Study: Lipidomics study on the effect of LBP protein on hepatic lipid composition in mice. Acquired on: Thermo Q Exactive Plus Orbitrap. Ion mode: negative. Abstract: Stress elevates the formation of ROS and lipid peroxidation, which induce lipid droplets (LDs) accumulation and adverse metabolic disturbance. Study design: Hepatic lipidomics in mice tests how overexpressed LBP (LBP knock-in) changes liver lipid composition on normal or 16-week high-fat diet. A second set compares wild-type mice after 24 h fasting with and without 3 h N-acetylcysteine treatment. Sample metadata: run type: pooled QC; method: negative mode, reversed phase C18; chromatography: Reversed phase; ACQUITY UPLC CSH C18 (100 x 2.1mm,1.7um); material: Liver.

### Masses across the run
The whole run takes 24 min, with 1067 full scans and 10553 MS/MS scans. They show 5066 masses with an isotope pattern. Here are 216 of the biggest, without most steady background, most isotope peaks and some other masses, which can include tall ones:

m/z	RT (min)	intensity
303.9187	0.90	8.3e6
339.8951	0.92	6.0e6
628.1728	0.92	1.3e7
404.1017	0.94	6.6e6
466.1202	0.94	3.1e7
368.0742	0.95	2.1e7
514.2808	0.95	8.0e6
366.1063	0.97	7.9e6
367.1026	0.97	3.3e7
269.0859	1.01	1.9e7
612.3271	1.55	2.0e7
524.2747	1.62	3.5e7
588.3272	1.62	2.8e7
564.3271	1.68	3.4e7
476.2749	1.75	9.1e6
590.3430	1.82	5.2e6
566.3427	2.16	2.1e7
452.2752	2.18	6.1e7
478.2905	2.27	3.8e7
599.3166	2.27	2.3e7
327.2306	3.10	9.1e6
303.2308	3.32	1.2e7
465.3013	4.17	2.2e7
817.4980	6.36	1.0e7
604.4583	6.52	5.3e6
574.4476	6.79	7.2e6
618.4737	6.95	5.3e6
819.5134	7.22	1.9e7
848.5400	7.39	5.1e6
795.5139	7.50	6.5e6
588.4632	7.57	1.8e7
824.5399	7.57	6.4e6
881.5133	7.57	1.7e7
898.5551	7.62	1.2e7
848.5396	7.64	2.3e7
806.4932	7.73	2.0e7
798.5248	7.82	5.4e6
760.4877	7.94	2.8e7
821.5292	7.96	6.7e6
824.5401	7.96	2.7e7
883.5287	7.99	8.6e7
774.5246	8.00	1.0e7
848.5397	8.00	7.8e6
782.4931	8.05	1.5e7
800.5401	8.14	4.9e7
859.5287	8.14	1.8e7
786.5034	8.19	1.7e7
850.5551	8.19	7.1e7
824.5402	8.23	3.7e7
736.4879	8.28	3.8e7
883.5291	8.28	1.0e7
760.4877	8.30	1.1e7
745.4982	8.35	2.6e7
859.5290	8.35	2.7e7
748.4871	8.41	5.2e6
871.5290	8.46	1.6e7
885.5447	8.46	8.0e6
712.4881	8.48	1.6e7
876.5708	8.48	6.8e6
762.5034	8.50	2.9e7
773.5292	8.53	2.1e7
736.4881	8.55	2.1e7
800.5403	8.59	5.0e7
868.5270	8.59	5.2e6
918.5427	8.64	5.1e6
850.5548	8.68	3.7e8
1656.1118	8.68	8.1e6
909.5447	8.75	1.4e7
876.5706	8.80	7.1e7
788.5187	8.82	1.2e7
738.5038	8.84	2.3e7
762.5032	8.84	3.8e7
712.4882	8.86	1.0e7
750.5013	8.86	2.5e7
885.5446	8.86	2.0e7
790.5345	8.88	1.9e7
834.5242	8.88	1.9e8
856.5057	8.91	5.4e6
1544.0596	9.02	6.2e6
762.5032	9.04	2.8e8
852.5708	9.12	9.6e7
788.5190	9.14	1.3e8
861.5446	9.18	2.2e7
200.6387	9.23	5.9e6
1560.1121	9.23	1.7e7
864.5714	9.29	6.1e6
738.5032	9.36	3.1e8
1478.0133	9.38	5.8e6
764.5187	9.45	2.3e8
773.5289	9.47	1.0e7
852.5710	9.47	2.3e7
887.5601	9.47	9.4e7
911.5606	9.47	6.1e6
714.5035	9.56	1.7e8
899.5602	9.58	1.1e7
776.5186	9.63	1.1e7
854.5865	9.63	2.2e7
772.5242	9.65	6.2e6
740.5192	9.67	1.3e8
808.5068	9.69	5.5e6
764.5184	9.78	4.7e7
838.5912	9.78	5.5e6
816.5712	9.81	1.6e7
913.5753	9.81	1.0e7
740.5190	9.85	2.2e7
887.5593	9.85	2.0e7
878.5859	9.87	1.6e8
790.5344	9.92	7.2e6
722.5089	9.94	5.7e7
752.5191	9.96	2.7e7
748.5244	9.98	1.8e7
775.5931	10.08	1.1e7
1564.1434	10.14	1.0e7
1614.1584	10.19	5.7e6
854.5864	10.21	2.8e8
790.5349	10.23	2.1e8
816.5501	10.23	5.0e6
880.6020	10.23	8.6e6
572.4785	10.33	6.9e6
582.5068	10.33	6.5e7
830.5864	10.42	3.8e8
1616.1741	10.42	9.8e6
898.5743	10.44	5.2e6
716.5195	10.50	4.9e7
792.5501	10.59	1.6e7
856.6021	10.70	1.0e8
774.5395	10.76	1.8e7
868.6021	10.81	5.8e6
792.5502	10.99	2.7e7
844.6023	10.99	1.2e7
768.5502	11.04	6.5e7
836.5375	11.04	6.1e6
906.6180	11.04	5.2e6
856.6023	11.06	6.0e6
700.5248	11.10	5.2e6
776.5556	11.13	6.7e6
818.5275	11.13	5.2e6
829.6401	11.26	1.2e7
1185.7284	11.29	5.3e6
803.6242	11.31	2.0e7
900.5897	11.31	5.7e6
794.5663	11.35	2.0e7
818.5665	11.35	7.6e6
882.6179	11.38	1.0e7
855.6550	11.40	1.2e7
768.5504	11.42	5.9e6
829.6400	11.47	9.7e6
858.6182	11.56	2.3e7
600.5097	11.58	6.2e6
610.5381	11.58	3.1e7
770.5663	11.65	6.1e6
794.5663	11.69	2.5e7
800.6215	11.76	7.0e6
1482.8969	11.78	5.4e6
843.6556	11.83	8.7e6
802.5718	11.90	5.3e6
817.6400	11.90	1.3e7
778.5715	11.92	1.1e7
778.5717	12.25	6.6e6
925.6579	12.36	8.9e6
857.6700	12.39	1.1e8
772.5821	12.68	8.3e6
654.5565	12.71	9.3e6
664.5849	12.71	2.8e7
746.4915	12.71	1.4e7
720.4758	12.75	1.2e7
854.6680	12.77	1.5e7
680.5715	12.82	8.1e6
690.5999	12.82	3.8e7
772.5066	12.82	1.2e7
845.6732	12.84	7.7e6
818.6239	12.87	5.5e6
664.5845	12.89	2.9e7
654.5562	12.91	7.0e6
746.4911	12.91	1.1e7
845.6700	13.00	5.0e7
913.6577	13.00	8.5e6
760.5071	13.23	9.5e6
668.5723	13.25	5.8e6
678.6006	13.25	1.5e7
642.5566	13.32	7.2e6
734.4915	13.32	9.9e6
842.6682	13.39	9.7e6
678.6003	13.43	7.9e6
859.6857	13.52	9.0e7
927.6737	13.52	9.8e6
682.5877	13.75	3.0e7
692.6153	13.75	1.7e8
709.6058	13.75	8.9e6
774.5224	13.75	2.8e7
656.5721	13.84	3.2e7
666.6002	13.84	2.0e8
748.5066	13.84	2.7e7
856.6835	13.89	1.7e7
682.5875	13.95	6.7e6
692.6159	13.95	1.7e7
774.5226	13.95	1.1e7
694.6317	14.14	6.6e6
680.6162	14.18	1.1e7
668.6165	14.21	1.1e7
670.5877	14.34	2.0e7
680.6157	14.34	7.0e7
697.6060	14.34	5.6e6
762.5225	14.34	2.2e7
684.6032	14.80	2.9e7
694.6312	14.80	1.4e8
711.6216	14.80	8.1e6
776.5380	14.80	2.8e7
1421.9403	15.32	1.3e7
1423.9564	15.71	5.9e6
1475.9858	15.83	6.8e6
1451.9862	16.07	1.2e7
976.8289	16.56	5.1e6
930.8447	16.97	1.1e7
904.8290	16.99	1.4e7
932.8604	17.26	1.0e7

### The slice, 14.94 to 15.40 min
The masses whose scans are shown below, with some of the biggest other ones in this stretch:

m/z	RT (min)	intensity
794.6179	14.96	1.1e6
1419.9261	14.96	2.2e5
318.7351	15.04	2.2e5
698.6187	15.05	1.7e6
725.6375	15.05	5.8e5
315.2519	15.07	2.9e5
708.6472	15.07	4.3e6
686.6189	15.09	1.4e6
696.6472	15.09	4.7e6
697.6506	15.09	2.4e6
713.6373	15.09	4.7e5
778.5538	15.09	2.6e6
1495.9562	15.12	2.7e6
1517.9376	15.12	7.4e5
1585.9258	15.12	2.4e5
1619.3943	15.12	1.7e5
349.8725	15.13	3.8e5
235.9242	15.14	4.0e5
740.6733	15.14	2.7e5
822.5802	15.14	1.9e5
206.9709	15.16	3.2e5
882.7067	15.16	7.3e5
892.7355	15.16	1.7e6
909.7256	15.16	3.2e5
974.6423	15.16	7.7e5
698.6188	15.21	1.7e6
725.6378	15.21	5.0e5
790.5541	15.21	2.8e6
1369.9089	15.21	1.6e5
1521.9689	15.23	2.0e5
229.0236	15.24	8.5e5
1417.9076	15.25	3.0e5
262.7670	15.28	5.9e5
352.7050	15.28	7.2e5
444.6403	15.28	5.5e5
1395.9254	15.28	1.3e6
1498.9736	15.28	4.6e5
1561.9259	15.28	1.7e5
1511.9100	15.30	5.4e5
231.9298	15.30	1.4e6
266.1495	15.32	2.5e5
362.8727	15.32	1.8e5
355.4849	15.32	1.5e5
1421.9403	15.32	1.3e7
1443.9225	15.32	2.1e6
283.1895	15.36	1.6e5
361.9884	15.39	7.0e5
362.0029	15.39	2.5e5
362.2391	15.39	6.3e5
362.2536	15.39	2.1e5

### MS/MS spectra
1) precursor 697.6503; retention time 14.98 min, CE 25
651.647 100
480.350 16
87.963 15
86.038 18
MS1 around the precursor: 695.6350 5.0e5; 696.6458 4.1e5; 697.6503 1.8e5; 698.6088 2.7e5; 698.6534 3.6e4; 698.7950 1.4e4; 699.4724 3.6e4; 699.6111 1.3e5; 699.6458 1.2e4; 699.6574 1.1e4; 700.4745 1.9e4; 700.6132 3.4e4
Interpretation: The ion is C43H86NO5-. (p = 0.98) Class: Sphingolipids. What was isolated is the M+1 isotope of that ion.

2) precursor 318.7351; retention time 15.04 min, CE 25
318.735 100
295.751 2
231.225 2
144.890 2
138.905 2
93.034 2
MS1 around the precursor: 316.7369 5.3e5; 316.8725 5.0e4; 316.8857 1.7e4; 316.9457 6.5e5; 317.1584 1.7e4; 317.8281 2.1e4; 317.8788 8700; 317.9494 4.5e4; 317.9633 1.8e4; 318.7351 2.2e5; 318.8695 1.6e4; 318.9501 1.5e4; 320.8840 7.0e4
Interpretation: Reads as inorganic or metal-containing ion. (p = 0.65)

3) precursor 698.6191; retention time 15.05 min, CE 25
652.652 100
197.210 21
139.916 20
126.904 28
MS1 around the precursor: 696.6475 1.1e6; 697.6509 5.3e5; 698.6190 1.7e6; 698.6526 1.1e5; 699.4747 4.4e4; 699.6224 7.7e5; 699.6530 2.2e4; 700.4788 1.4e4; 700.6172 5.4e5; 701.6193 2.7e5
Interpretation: Reads as inorganic or metal-containing ion. (p = 0.65)

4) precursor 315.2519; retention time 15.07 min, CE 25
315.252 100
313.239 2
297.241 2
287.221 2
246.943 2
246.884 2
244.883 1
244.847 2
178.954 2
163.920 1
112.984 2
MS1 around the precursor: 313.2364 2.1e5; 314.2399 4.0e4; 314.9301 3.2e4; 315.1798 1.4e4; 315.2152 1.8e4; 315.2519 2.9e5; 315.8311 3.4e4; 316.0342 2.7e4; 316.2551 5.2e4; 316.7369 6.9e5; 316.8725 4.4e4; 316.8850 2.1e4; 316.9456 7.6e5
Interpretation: Ion formula probably C18H35O4-. Another ion of the same compound would help confirm this.

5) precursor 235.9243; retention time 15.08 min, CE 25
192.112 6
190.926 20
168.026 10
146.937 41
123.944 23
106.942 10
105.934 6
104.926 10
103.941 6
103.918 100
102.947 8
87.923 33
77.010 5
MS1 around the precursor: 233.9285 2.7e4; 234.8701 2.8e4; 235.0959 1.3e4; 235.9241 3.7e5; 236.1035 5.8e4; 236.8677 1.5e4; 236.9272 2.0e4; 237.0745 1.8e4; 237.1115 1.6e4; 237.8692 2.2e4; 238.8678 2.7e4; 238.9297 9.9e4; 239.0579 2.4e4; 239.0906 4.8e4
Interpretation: Reads as inorganic or metal-containing ion. (p = 0.80)

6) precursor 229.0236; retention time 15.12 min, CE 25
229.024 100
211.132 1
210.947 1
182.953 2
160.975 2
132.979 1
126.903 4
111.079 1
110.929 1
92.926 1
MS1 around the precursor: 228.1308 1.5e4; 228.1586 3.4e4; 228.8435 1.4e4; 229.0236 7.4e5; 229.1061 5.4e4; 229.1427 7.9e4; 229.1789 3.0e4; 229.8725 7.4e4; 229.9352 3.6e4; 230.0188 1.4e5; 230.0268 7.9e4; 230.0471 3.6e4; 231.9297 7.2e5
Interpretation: Reads as inorganic or metal-containing ion. (p = 0.80)

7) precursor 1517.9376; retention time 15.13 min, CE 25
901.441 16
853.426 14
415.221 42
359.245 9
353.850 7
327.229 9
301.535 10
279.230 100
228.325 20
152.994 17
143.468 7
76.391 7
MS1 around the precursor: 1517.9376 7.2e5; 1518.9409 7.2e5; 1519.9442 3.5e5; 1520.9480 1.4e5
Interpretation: Likely the lipid CL 76:12 (C85H142O17P2, [M+Na-2H]-). Another ion of the same compound would help confirm this. (p = 0.72).
Annotated peaks:
279.230: C18H31O2-
327.229: C22H31O2-

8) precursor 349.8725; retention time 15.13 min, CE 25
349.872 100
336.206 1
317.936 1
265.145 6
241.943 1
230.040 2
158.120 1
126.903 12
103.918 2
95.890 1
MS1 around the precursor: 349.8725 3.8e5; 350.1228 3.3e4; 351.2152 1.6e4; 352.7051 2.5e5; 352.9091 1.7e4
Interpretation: Reads as inorganic or metal-containing ion. (p = 0.80)

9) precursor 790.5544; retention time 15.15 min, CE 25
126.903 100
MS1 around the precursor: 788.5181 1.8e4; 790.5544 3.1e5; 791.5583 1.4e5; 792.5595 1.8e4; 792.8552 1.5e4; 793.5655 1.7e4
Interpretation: Ion formula probably C42H81NO10P-. Much of the strong signal is not assigned to this ion.

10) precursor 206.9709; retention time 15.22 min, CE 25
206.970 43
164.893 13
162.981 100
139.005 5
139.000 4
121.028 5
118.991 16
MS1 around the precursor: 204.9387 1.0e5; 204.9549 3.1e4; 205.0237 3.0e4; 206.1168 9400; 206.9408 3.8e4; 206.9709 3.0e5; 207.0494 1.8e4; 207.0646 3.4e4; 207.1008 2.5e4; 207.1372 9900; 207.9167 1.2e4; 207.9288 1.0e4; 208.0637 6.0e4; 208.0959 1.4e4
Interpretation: Reads as inorganic or metal-containing ion. (p = 0.80)

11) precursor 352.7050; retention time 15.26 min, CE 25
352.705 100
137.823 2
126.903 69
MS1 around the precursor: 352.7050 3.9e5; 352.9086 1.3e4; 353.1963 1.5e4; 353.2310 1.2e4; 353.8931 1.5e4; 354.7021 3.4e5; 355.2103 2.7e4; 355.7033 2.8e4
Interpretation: Reads as inorganic or metal-containing ion. A better scan would help confirm this. (p = 0.78)

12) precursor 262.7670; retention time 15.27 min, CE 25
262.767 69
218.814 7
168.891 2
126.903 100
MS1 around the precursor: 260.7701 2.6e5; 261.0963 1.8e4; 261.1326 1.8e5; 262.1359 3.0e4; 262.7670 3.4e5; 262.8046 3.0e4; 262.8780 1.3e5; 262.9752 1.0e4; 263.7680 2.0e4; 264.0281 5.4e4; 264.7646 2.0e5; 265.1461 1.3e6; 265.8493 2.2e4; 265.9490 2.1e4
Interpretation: Reads as inorganic or metal-containing ion. (p = 0.80)

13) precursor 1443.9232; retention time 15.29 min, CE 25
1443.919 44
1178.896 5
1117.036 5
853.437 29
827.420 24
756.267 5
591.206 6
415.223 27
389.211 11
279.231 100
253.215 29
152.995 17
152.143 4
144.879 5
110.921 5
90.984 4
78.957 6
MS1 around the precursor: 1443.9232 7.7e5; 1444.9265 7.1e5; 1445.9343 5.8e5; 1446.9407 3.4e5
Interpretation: Ion formula probably C79H138NaO17P2-. (p = 0.79). Class: Glycerophospholipids. Another ion of the same compound would help confirm this.
Annotated peaks:
253.215: C16H29O2-
279.231: C18H31O2-
1443.919: precursor

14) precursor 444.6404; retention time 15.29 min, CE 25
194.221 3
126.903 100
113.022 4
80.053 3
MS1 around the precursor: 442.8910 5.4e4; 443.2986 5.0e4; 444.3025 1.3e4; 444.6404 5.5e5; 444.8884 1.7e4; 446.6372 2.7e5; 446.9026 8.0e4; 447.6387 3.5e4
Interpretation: Reads as inorganic or metal-containing ion. (p = 0.65)

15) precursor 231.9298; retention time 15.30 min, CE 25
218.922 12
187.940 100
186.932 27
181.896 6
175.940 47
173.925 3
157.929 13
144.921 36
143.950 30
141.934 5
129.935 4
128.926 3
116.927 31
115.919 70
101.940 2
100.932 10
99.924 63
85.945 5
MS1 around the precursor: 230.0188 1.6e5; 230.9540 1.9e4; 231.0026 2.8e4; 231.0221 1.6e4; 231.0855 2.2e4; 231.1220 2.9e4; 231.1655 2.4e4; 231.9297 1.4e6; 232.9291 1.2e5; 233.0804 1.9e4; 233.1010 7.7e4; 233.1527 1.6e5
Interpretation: Reads as inorganic or metal-containing ion. (p = 0.80)

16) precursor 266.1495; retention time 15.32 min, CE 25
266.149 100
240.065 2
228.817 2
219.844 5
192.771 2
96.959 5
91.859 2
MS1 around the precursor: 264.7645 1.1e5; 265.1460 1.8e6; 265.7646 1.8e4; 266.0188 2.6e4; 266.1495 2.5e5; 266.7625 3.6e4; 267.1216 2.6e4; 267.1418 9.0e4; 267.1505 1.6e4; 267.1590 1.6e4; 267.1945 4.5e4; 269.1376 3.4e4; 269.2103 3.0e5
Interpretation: Ion formula probably C12H25O4S-. What was isolated is the M+1 isotope of that ion.

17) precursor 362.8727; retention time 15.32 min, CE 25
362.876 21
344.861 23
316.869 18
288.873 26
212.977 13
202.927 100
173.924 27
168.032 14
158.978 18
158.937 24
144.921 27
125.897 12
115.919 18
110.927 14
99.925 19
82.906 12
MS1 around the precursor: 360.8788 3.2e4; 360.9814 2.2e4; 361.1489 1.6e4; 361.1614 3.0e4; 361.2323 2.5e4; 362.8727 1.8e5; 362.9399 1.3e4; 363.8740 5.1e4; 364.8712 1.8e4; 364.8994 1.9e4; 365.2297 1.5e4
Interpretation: Reads as inorganic or metal-containing ion. (p = 0.80)

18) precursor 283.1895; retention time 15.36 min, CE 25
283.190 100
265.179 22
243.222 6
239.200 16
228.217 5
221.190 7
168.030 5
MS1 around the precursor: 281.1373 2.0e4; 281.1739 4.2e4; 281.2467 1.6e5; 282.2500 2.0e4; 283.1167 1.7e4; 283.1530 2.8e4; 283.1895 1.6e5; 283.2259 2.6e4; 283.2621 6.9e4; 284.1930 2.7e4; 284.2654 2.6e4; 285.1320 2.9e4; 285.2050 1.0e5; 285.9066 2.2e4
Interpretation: C16H27O4-; most likely C16H28O4 as [M-H]-. No structure assigned. (p = 0.95). Class: Fatty Acyls.
Annotated peaks:
221.190: C15H25O- (loss of CH2O3)
239.200: C15H27O2- (loss of CO2)
265.179: C16H25O3- (loss of H2O)
283.190: precursor

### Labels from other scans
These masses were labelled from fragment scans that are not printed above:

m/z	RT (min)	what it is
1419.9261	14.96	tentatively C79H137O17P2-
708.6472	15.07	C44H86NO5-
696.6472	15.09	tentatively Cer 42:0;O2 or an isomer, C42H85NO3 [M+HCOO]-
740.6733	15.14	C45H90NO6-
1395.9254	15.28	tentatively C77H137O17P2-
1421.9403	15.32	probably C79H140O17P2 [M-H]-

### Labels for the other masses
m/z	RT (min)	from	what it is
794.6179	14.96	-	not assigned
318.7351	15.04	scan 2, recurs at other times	probably an inorganic or metal-containing ion (perhaps background, or a peak's tail)
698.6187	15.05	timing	probably [M+Cl]- of the molecule that gives 708.6472 (C43H85NO3)
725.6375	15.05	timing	probably [M+NO3]- of the molecule that gives 708.6472 (C43H85NO3)
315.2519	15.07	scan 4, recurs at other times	tentatively C18H35O4- (perhaps background, or a peak's tail)
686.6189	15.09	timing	probably [M+Cl]- of the molecule that gives 696.6472 (tentatively Cer 42:0;O2 or an isomer)
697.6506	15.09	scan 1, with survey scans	probably an isotope peak of 696.6472
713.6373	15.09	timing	probably [M+NO3]- of the molecule that gives 696.6472 (tentatively Cer 42:0;O2 or an isomer)
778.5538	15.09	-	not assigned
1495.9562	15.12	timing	probably [M-H]- of the molecule that gives 1517.9376 (likely CL 76:12)
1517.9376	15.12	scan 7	likely CL 76:12, C85H142O17P2 [M+Na-2H]-
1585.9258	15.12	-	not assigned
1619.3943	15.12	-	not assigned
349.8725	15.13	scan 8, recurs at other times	probably an inorganic or metal-containing ion (perhaps background, or a peak's tail)
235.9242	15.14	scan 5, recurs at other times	probably an inorganic or metal-containing ion (perhaps background, or a peak's tail)
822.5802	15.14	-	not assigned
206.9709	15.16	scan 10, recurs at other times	probably an inorganic or metal-containing ion (perhaps background, or a peak's tail)
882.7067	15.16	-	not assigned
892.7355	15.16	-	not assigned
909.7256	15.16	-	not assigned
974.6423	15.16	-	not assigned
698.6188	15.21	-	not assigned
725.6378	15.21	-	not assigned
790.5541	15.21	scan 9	tentatively C42H81NO10P- (the spectrum may be mixed)
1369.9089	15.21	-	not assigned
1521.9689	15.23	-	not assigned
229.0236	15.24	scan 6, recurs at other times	probably an inorganic or metal-containing ion (perhaps background, or a peak's tail)
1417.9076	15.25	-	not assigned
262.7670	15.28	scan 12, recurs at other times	probably an inorganic or metal-containing ion (perhaps background, or a peak's tail)
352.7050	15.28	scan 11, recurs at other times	probably an inorganic or metal-containing ion (perhaps background, or a peak's tail)
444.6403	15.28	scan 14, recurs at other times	probably an inorganic or metal-containing ion (perhaps background, or a peak's tail)
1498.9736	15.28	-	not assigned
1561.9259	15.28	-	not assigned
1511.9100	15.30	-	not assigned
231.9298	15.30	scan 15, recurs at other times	probably an inorganic or metal-containing ion (perhaps background, or a peak's tail)
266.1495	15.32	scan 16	perhaps an isotope peak of C12H25O4S-
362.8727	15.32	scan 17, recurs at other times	probably an inorganic or metal-containing ion (perhaps background, or a peak's tail)
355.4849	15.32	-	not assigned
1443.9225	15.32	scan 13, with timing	probably [M+Na-2H]- of the molecule that gives 1421.9403 (C79H140O17P2)
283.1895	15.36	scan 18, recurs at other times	probably C16H28O4 [M-H]- (perhaps background, or a peak's tail)
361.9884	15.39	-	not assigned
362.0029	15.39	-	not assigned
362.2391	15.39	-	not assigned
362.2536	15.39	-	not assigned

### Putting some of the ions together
- At 15.07 min, 3 masses probably come from one molecule, C43H85NO3: 708.6472 [M+HCOO]-, 698.6187 [M+Cl]- and 725.6375 [M+NO3]-.
- At 15.09 min, 3 masses probably come from one molecule, tentatively Cer 42:0;O2 or an isomer (C42H85NO3): 696.6472 [M+HCOO]-, 686.6189 [M+Cl]- and 713.6373 [M+NO3]-.
- At 15.12 min, 2 masses probably come from one molecule, likely CL 76:12 (C85H142O17P2): 1517.9376 [M+Na-2H]- and 1495.9562 [M-H]-.
- At 15.32 min, 2 masses probably come from one molecule, C79H140O17P2: 1421.9403 [M-H]- and 1443.9225 [M+Na-2H]-.